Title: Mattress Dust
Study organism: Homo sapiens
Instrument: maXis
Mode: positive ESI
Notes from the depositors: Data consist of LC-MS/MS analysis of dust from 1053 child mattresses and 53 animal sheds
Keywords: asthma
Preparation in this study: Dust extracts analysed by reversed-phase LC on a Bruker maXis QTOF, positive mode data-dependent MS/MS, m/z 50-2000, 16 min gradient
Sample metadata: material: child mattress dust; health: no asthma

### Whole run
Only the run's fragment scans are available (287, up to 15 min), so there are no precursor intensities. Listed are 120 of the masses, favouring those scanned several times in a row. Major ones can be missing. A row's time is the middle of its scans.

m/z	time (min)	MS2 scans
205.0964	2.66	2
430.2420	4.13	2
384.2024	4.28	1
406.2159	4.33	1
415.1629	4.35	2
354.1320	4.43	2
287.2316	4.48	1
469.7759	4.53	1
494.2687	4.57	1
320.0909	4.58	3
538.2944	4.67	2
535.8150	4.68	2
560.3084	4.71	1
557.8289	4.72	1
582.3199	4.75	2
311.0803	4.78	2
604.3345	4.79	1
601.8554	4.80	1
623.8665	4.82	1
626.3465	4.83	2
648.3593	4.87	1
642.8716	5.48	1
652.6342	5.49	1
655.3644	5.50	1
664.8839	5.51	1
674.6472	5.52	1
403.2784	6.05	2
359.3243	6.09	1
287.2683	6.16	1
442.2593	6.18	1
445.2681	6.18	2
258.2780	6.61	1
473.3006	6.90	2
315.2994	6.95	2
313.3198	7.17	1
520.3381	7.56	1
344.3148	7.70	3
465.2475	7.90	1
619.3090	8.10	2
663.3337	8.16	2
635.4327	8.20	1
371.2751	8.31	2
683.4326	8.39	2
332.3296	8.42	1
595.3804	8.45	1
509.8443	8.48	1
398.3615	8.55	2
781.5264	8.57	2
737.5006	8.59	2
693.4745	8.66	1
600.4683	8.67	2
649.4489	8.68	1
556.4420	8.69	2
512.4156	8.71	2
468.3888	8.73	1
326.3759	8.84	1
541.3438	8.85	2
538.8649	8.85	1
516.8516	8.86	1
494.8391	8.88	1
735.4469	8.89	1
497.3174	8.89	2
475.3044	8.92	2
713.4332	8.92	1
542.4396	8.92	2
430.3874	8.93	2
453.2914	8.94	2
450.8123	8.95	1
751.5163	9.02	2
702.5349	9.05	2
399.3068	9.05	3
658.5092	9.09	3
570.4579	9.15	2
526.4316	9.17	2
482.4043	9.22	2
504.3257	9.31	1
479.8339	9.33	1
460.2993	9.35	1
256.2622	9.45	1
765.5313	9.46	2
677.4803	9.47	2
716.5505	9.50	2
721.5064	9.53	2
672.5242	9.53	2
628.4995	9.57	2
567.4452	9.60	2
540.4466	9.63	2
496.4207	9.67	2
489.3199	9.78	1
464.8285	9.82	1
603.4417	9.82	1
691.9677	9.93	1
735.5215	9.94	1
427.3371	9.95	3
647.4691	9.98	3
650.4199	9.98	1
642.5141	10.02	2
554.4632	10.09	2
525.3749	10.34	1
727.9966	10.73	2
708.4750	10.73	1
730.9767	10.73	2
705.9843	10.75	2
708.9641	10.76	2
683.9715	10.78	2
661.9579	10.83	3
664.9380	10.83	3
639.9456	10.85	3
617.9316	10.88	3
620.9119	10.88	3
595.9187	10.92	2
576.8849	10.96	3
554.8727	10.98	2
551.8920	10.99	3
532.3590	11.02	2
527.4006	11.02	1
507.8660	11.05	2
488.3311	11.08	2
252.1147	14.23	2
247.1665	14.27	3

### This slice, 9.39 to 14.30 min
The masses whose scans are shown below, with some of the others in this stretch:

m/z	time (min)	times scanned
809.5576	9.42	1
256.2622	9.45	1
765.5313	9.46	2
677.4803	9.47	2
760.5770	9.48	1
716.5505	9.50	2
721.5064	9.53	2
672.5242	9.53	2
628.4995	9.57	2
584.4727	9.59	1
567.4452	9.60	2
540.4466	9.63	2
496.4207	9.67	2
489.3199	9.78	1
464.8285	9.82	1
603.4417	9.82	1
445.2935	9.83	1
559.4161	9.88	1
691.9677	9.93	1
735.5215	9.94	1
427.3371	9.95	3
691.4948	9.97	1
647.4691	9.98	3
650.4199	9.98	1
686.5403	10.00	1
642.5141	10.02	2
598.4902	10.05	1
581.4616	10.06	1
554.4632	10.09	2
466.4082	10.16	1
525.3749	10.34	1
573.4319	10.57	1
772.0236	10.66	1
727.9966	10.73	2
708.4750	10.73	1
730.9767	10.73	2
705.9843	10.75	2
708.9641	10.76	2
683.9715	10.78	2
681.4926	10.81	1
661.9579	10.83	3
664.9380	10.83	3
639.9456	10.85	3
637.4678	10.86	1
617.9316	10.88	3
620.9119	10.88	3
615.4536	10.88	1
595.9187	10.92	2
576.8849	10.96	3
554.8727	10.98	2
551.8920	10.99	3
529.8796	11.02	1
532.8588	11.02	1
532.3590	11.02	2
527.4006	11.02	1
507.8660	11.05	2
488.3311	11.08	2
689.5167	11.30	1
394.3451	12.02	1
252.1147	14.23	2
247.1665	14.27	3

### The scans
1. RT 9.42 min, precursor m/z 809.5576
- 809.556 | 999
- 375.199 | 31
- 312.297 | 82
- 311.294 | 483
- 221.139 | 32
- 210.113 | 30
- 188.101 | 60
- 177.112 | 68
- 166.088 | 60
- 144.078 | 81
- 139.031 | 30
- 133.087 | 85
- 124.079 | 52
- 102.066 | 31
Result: Best ion formula, uncertain: C42H81O14+.
Ranked candidates for C42H80O14 [M+H]+:
  CCCCCCCCCCCCCCCCCC(=O)OCCOCCOCCOCCOCCOCCOCCOCCOCCOC(=O)CCCCC(=O)O 0.43
  other 0.57
Peak formulas, by exact mass:
  809.556 C42H81O14+ (precursor)
  311.294 C20H39O2+

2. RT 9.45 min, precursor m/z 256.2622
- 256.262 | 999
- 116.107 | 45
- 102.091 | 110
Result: Likely formula C16H33NO ([M+H]+, ion C16H34NO+). Class: Fatty Acyls.
Ranked candidates for C16H33NO [M+H]+:
  N-methylpentadecanamide, CCCCCCCCCCCCCCC(=O)NC 0.13
  N,N-dimethyltetradecanamide, CCCCCCCCCCCCCC(=O)N(C)C 0.11
  other 0.76
Peak formulas, by exact mass:
  256.262 C16H34NO+ (precursor)
  116.107 C6H14NO+
  102.091 C5H12NO+

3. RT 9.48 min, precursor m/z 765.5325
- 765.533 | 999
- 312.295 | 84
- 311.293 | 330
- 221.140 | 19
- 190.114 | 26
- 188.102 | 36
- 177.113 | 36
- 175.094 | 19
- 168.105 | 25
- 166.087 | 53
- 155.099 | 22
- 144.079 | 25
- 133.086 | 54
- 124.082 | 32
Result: Best ion formula, uncertain: C38H78NaO13+. Another ion of the same compound would help confirm this.
Peak formulas, by exact mass:
  765.533 C38H78NaO13+ (precursor)
  311.293 C20H39O2+
  175.094 C8H15O4+

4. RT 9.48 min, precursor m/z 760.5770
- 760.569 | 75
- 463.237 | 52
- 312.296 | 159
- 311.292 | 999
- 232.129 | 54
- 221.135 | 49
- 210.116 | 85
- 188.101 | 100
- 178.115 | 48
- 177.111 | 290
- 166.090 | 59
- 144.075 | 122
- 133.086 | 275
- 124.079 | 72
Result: Likely formula C38H78O13 ([M+NH4]+, ion C38H82NO13+). A better scan would help confirm this.
Ranked candidates for C38H78O13 [M+NH4]+:
  CCCCCCCCCCCCCCOCCOCCOCCOCCOCCOCCOCCOCCOCCOCCOCCOCCO 0.28
  other 0.72
Peak formulas, by exact mass:
  760.569 C38H82NO13+ (precursor)
  463.237 C18H39O13+
  311.292 C20H39O2+

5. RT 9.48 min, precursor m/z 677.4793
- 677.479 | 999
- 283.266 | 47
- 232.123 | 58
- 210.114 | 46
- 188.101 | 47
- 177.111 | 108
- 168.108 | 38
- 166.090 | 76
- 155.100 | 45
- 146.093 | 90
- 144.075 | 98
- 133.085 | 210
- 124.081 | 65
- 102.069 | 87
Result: Tentatively CCCCCCCCCCCCCCOCCOCCOCCOCCOCCOCCOCCOCCOCCOCCO or a related isomer (C34H70O11, [M+Na]+). Class: Organooxygen compounds. Another ion of the same compound would help confirm this.
Peak formulas, by exact mass:
  677.479 C34H70NaO11+ (precursor)
  283.266 C18H35O2+

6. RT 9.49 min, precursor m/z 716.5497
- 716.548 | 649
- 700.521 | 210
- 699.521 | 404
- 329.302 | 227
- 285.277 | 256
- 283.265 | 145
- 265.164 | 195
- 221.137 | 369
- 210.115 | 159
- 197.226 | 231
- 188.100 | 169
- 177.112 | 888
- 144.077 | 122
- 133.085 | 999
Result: Best ion formula, uncertain: C36H78NO12+.
Peak formulas, by exact mass:
  716.548 C36H78NO12+ (precursor)
  700.521 C35H74NO12+ loss of CH4
  699.521 C36H75O12+ loss of NH3
  329.302 C20H41O3+
  285.277 C18H37O2+
  283.265 C18H35O2+
  265.164 C12H25O6+
  197.226 C14H29+

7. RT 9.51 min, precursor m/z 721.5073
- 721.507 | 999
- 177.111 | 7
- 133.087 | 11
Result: Likely formula C36H74O12 ([M+Na]+, ion C36H74NaO12+). Class: Organooxygen compounds. Another ion of the same compound would help confirm this.

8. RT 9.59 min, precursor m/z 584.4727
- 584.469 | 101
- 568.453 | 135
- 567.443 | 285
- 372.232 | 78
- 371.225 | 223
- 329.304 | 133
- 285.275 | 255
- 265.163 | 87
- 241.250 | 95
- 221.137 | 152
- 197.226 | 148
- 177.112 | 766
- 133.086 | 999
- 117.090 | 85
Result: Tentatively CCCCCCCCCCCCCCOCCOCCOCCOCCOCCOCCOCCOCCO or a related isomer (C30H62O9, [M+NH4]+). Class: Organooxygen compounds.
Peak formulas, by exact mass:
  584.469 C30H66NO9+ (precursor)
  567.443 C30H63O9+ loss of NH3
  371.225 C16H35O9+
  265.163 C12H25O6+
  241.250 C16H33O+
  197.226 C14H29+
  117.090 C6H13O2+

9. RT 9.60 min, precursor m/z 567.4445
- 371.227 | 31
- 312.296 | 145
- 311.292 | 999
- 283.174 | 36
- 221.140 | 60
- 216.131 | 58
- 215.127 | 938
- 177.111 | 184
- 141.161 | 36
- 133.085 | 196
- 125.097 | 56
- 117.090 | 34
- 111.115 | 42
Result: Comes out with scan 8, and together they fit one molecule, C30H62O9, as [M+NH4]+ there and [M+H]+ here. That would make the ion C30H63O9+.
Ranked candidates for C30H62O9 [M+H]+:
  CCCCCCCCCCCCCCOCCOCCOCCOCCOCCOCCOCCOCCO 0.35
  other 0.65
Peak formulas, by exact mass:
  311.292 C20H39O2+
  215.127 C11H19O4+
  125.097 C8H13O+

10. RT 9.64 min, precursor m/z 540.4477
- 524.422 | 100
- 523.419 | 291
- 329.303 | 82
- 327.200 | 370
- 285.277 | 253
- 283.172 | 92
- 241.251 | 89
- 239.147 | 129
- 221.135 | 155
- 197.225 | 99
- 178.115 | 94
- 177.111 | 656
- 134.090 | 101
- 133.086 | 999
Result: Likely formula C28H58O8 ([M+NH4]+, ion C28H62NO8+). Class: Organooxygen compounds. A better scan would help confirm this.
Ranked candidates for C28H58O8 [M+NH4]+:
  CCCCCCCCCCCCCCOCCOCCOCCOCCOCCOCCOCCO 0.36
  other 0.64
Peak formulas, by exact mass:
  523.419 C28H59O8+ loss of NH3
  327.200 C14H31O8+
  285.277 C18H37O2+
  241.251 C16H33O+
  239.147 C10H23O6+
  197.225 C14H29+

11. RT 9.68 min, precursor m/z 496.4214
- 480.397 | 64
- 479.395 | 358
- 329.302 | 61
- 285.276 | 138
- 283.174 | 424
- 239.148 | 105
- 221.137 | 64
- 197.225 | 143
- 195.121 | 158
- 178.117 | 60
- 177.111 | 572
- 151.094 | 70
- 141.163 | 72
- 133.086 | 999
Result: Likely formula C26H54O7 ([M+NH4]+, ion C26H58NO7+). Class: Organooxygen compounds. A better scan would help confirm this.
Ranked candidates for C26H54O7 [M+NH4]+:
  3,6,9,12,15,18-Hexaoxadotriacontan-1-ol, CCCCCCCCCCCCCCOCCOCCOCCOCCOCCOCCO 0.35
  CCCCCCCCCCCCC(C)OCCOCCOCCOCCOCCOCCO (in silico) 0.06
  other 0.59
Peak formulas, by exact mass:
  479.395 C26H55O7+ loss of NH3
  283.174 C12H27O7+
  239.148 C10H23O6+
  197.225 C14H29+
  195.121 C8H19O5+
  141.163 C10H21+

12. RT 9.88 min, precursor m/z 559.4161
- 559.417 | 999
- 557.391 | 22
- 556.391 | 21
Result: Best ion formula, uncertain: C29H60NaO8+. A better scan would help confirm this.

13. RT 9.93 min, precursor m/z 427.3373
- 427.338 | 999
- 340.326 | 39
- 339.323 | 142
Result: Tentatively 2-[2-[2-(2-pentadecoxyethoxy)ethoxy]ethoxy]ethanol, CCCCCCCCCCCCCCCOCCOCCOCCOCCO or a related isomer (C23H48O5, [M+Na]+). Class: Organooxygen compounds. Another ion of the same compound would help confirm this.
Peak formulas, by exact mass:
  427.338 C23H48NaO5+ (precursor)
  339.323 C22H43O2+

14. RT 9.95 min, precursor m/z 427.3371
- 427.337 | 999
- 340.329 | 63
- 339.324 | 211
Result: Tentatively 2-[2-[2-(2-pentadecoxyethoxy)ethoxy]ethoxy]ethanol, CCCCCCCCCCCCCCCOCCOCCOCCOCCO or a related isomer (C23H48O5, [M+Na]+). Class: Organooxygen compounds. Another ion of the same compound would help confirm this.
Peak formulas, by exact mass:
  427.337 C23H48NaO5+ (precursor)
  339.324 C22H43O2+

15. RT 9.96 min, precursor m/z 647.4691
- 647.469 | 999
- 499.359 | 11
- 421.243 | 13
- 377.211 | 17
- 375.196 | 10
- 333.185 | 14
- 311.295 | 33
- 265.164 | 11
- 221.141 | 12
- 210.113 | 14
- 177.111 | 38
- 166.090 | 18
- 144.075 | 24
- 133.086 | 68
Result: Likely formula C33H68O10 ([M+Na]+, ion C33H68NaO10+). A better scan would help confirm this.
Ranked candidates for C33H68O10 [M+Na]+:
  CCCCCCCCCCCCCCCOCCOCCOCCOCCOCCOCCOCCOCCOCCO 0.17
  CCCCCCCCCCCCOCC(C)OCC(C)OCC(C)OCCOCCOCCOCCOCCOCCO 0.07
  CCCCCCCCCCCCCOCCOCCOCCOCCOCCOCCOCCOCCOCCOCC 0.06
  other 0.70
Peak formulas, by exact mass:
  647.469 C33H68NaO10+ (precursor)
  499.359 C26H52NaO7+
  421.243 C18H38NaO9+
  377.211 C16H34NaO8+
  375.196 C16H32NaO8+
  311.295 C20H39O2+
  265.164 C12H25O6+

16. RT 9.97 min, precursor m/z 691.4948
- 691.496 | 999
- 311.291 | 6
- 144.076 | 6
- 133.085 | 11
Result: Likely formula C35H72O11 ([M+Na]+, ion C35H72NaO11+). A better scan would help confirm this.
Ranked candidates for C35H72O11 [M+Na]+:
  CCCCCCCCCCCCCCCOCCOCCOCCOCCOCCOCCOCCOCCOCCOCCO 0.32
  CCCCCCCCCCCCCOCCOCCOCCOCCOCCOCCOCCOCCOCCOCCOCC 0.06
  CCCCCCCCCCCCOCC(C)OCC(C)OCC(C)OCCOCCOCCOCCOCCOCCOCCO 0.03
  other 0.59
Peak formulas, by exact mass:
  691.496 C35H72NaO11+ (precursor)
  311.291 C20H39O2+

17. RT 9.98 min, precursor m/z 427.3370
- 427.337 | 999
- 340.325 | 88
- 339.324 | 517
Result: Tentatively 2-[2-[2-(2-pentadecoxyethoxy)ethoxy]ethoxy]ethanol, CCCCCCCCCCCCCCCOCCOCCOCCOCCO or a related isomer (C23H48O5, [M+Na]+). Class: Organooxygen compounds. Another ion of the same compound would help confirm this.
Peak formulas, by exact mass:
  427.337 C23H48NaO5+ (precursor)
  339.324 C22H43O2+

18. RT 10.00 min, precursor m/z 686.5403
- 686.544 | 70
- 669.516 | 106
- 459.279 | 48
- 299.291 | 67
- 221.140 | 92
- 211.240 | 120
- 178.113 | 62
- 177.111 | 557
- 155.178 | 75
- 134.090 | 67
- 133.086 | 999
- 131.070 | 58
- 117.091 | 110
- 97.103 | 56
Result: Appears at about the same time as scan 16, and the two masses fit one molecule, C35H72O11, as [M+Na]+ there and [M+NH4]+ here. Tentatively CCCCCCCCCCCCCCCOCCOCCOCCOCCOCCOCCOCCOCCOCCOCCO or a related isomer (C35H72O11, [M+NH4]+). Class: Organooxygen compounds.
Peak formulas, by exact mass:
  686.544 C35H76NO11+ (precursor)
  669.516 C35H73O11+ loss of NH3
  459.279 C20H43O11+
  299.291 C19H39O2+
  211.240 C15H31+
  155.178 C11H23+
  131.070 C6H11O3+
  117.091 C6H13O2+
  97.103 C7H13+

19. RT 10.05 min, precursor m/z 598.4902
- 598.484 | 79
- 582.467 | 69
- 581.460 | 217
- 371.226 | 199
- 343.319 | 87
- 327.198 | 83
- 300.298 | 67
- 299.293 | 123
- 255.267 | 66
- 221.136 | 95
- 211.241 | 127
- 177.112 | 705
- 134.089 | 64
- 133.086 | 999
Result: Tentatively CCCCCCCCCCCCCCCOCCOCCOCCOCCOCCOCCOCCOCCO or a related isomer (C31H64O9, [M+NH4]+). Class: Organooxygen compounds.
Ranked candidates for C31H64O9 [M+NH4]+:
  CCCCCCCCCCCCCCCOCCOCCOCCOCCOCCOCCOCCOCCO 0.41
  other 0.59
Peak formulas, by exact mass:
  598.484 C31H68NO9+ (precursor)
  581.460 C31H65O9+ loss of NH3
  371.226 C16H35O9+
  299.293 C19H39O2+
  255.267 C17H35O+
  211.241 C15H31+

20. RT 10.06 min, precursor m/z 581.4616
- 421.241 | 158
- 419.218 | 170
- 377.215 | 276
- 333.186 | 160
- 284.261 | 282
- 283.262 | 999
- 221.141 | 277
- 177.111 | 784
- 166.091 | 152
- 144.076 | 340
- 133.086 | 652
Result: Comes out with scan 19, and the two masses fit one molecule, C31H64O9, as [M+NH4]+ there and [M+H]+ here. So this ion is probably C31H65O9+.
Ranked candidates for C31H64O9 [M+H]+:
  CCCCCCCCCCCCCCCOCCOCCOCCOCCOCCOCCOCCOCCO 0.49
  other 0.51
Peak formulas, by exact mass:
  283.262 C18H35O2+

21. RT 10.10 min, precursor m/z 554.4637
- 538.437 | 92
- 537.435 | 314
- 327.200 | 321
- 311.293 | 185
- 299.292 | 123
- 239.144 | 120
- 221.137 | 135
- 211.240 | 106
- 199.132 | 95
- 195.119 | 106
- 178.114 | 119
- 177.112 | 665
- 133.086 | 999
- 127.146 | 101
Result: Tentatively CCCCCCCCCCCCCCCOCCOCCOCCOCCOCCOCCOCCO or a related isomer (C29H60O8, [M+NH4]+). Class: Organooxygen compounds.
Peak formulas, by exact mass:
  537.435 C29H61O8+ loss of NH3
  327.200 C14H31O8+
  299.292 C19H39O2+
  211.240 C15H31+
  199.132 C11H19O3+
  127.146 C9H19+

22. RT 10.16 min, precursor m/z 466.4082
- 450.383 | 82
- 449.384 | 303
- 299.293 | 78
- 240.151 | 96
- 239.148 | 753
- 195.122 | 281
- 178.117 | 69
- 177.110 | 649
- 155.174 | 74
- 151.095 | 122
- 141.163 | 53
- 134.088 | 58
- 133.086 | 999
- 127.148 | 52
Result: Tentatively CCCCCCCCCCCCCCCOCCOCCOCCOCCOCCO or a related isomer (C25H52O6, [M+NH4]+).
Peak formulas, by exact mass:
  450.383 C24H52NO6+ loss of CH4
  449.384 C25H53O6+ loss of NH3
  239.148 C10H23O6+
  195.122 C8H19O5+
  151.095 C6H15O4+
  141.163 C10H21+
  127.148 C9H19+

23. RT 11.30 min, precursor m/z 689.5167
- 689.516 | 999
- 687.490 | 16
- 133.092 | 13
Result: Best ion formula, uncertain: C38H74O8P+. A better scan would help confirm this.

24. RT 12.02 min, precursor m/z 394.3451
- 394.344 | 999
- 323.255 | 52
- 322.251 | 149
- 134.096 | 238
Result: [M+H]+ of C28H43N, probably DODPA, CC(C)(C)CC(C)(C)c1ccc(Nc2ccc(C(C)(C)CC(C)(C)C)cc2)cc1. Class: Benzene and substituted derivatives.
Ranked candidates for C28H43N [M+H]+:
  DODPA, CC(C)(C)CC(C)(C)c1ccc(Nc2ccc(C(C)(C)CC(C)(C)C)cc2)cc1 0.70
  CCCCCC(C)(C)c1ccc(Nc2ccc(C(C)(C)CCCCC)cc2)cc1 0.12
  CCC(C)(C)C(C)(C)c1ccc(Nc2ccc(C(C)(C)C(C)(C)CC)cc2)cc1 0.04
  other 0.14
Peak formulas, by exact mass:
  394.344 C28H44N+ (precursor)
  322.251 C23H32N+ loss of C5H12
  134.096 C9H12N+

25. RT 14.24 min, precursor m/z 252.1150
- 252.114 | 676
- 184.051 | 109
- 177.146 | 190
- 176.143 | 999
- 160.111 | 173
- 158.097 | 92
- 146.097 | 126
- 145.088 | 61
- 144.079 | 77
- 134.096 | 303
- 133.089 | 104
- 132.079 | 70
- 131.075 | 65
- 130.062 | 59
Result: Precursor loses C5H8 to 184.051. Candidate ion formulas, none certain: C14H19ClNO+ 0.30. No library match.

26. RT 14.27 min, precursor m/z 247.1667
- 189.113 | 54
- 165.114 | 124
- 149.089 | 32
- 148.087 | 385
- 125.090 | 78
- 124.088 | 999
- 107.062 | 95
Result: Best ion formula, uncertain: C12H19N6+.
Peak formulas, by exact mass:
  189.113 C10H13N4+ loss of C2H6N2
  165.114 C8H13N4+ loss of C4H6N2
  148.087 C8H10N3+ loss of C4H9N3
  124.088 C6H10N3+
  107.062 C6H7N2+

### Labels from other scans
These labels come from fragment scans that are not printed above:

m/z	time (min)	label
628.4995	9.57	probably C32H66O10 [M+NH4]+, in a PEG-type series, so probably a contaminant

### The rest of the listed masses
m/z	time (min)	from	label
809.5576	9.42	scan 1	tentatively C42H81O14+
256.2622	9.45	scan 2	probably C16H33NO [M+H]+
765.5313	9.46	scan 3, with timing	probably [M+Na]+ of the molecule that gives 760.5770 (C38H78O13), in a PEG-type series, so probably a contaminant
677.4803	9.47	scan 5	tentatively CCCCCCCCCCCCCCOCCOCCOCCOCCOCCOCCOCCOCCOCCOCCO or an isomer, C34H70O11 [M+Na]+, usually a lab contaminant
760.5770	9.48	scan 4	probably C38H78O13 [M+NH4]+, in a PEG-type series, so probably a contaminant
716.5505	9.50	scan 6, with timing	probably [M+NH4]+ of the molecule that gives 721.5064 (C36H74O12)
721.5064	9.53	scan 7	probably C36H74O12 [M+Na]+
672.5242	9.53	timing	probably [M+NH4]+ of the molecule that gives 677.4803 (C34H70O11), usually a lab contaminant
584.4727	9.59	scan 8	tentatively CCCCCCCCCCCCCCOCCOCCOCCOCCOCCOCCOCCOCCO or an isomer, C30H62O9 [M+NH4]+, usually a lab contaminant
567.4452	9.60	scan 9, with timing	probably [M+H]+ of the molecule that gives 584.4727 (tentatively CCCCCCCCCCCCCCOCCOCCOCCOCCOCCOCCOCCOCCO or an isomer), usually a lab contaminant
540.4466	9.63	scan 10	probably C28H58O8 [M+NH4]+, in a PEG-type series, so probably a contaminant
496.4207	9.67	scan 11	probably C26H54O7 [M+NH4]+, in a PEG-type series, so probably a contaminant
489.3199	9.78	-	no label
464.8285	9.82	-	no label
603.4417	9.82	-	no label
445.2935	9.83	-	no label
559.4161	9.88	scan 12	tentatively C29H60NaO8+
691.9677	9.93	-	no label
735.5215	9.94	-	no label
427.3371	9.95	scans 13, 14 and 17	tentatively 2-[2-[2-(2-pentadecoxyethoxy)ethoxy]ethoxy]ethanol or an isomer, C23H48O5 [M+Na]+, usually a lab contaminant
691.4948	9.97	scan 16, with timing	probably [M+Na]+ of the molecule that gives 686.5403 (C35H72O11), usually a lab contaminant
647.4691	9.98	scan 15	probably C33H68O10 [M+Na]+
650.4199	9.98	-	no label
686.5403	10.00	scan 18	tentatively CCCCCCCCCCCCCCCOCCOCCOCCOCCOCCOCCOCCOCCOCCOCCO or an isomer, C35H72O11 [M+NH4]+, usually a lab contaminant
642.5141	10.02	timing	probably [M+NH4]+ of the molecule that gives 647.4691 (C33H68O10)
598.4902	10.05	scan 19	tentatively CCCCCCCCCCCCCCCOCCOCCOCCOCCOCCOCCOCCOCCO or an isomer, C31H64O9 [M+NH4]+, usually a lab contaminant
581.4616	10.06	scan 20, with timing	probably [M+H]+ of the molecule that gives 598.4902 (tentatively CCCCCCCCCCCCCCCOCCOCCOCCOCCOCCOCCOCCOCCO or an isomer), usually a lab contaminant
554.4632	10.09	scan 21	tentatively CCCCCCCCCCCCCCCOCCOCCOCCOCCOCCOCCOCCO or an isomer, C29H60O8 [M+NH4]+, usually a lab contaminant
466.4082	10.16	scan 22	tentatively CCCCCCCCCCCCCCCOCCOCCOCCOCCOCCO or an isomer, C25H52O6 [M+NH4]+, usually a lab contaminant
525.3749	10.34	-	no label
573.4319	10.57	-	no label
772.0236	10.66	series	probably an ethoxylated polymer, in a series with steps of C2H4O
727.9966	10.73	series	probably an ethoxylated polymer, in a series with steps of C2H4O
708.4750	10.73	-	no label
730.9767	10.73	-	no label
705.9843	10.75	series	probably an ethoxylated polymer, in a series with steps of C2H4O
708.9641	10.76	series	probably an ethoxylated polymer, in a series with steps of C2H4O
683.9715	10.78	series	probably an ethoxylated polymer, in a series with steps of C2H4O
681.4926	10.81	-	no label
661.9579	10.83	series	probably an ethoxylated polymer, in a series with steps of C2H4O
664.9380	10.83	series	probably an ethoxylated polymer, in a series with steps of C2H4O
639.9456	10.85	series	probably an ethoxylated polymer, in a series with steps of C2H4O
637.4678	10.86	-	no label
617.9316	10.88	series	probably an ethoxylated polymer, in a series with steps of C2H4O
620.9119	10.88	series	probably an ethoxylated polymer, in a series with steps of C2H4O
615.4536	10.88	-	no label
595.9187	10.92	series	probably an ethoxylated polymer, in a series with steps of C2H4O
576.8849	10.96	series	probably an ethoxylated polymer, in a series with steps of C2H4O
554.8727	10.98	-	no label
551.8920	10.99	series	probably an ethoxylated polymer, in a series with steps of C2H4O
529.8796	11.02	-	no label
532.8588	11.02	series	probably an ethoxylated polymer, in a series with steps of C2H4O
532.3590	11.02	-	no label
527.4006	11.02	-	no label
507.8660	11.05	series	probably an ethoxylated polymer, in a series with steps of C2H4O
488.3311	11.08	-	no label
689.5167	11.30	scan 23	tentatively C38H74O8P+
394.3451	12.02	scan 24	likely DODPA, C28H43N [M+H]+, usually a lab contaminant
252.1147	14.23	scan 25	no label
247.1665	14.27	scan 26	tentatively C12H19N6+

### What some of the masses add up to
- At 9.47 min, 2 masses probably come from one molecule, tentatively CCCCCCCCCCCCCCOCCOCCOCCOCCOCCOCCOCCOCCOCCOCCO or an isomer (C34H70O11), usually a lab contaminant: 677.4803 [M+Na]+ and 672.5242 [M+NH4]+.
- At 9.48 min, 2 masses probably come from one molecule, C38H78O13, in a PEG-type series, so probably a contaminant: 760.5770 [M+NH4]+ and 765.5313 [M+Na]+.
- At 9.53 min, 2 masses probably come from one molecule, C36H74O12: 721.5064 [M+Na]+ and 716.5505 [M+NH4]+.
- At 9.59 min, 2 masses probably come from one molecule, tentatively CCCCCCCCCCCCCCOCCOCCOCCOCCOCCOCCOCCOCCO or an isomer (C30H62O9), usually a lab contaminant: 584.4727 [M+NH4]+ and 567.4452 [M+H]+.
- At 9.98 min, 2 masses probably come from one molecule, C33H68O10: 647.4691 [M+Na]+ and 642.5141 [M+NH4]+.
- At 10.00 min, 2 masses probably come from one molecule, tentatively CCCCCCCCCCCCCCCOCCOCCOCCOCCOCCOCCOCCOCCOCCOCCO or an isomer (C35H72O11), usually a lab contaminant: 686.5403 [M+NH4]+ and 691.4948 [M+Na]+.
- At 10.05 min, 2 masses probably come from one molecule, tentatively CCCCCCCCCCCCCCCOCCOCCOCCOCCOCCOCCOCCOCCO or an isomer (C31H64O9), usually a lab contaminant: 598.4902 [M+NH4]+ and 581.4616 [M+H]+.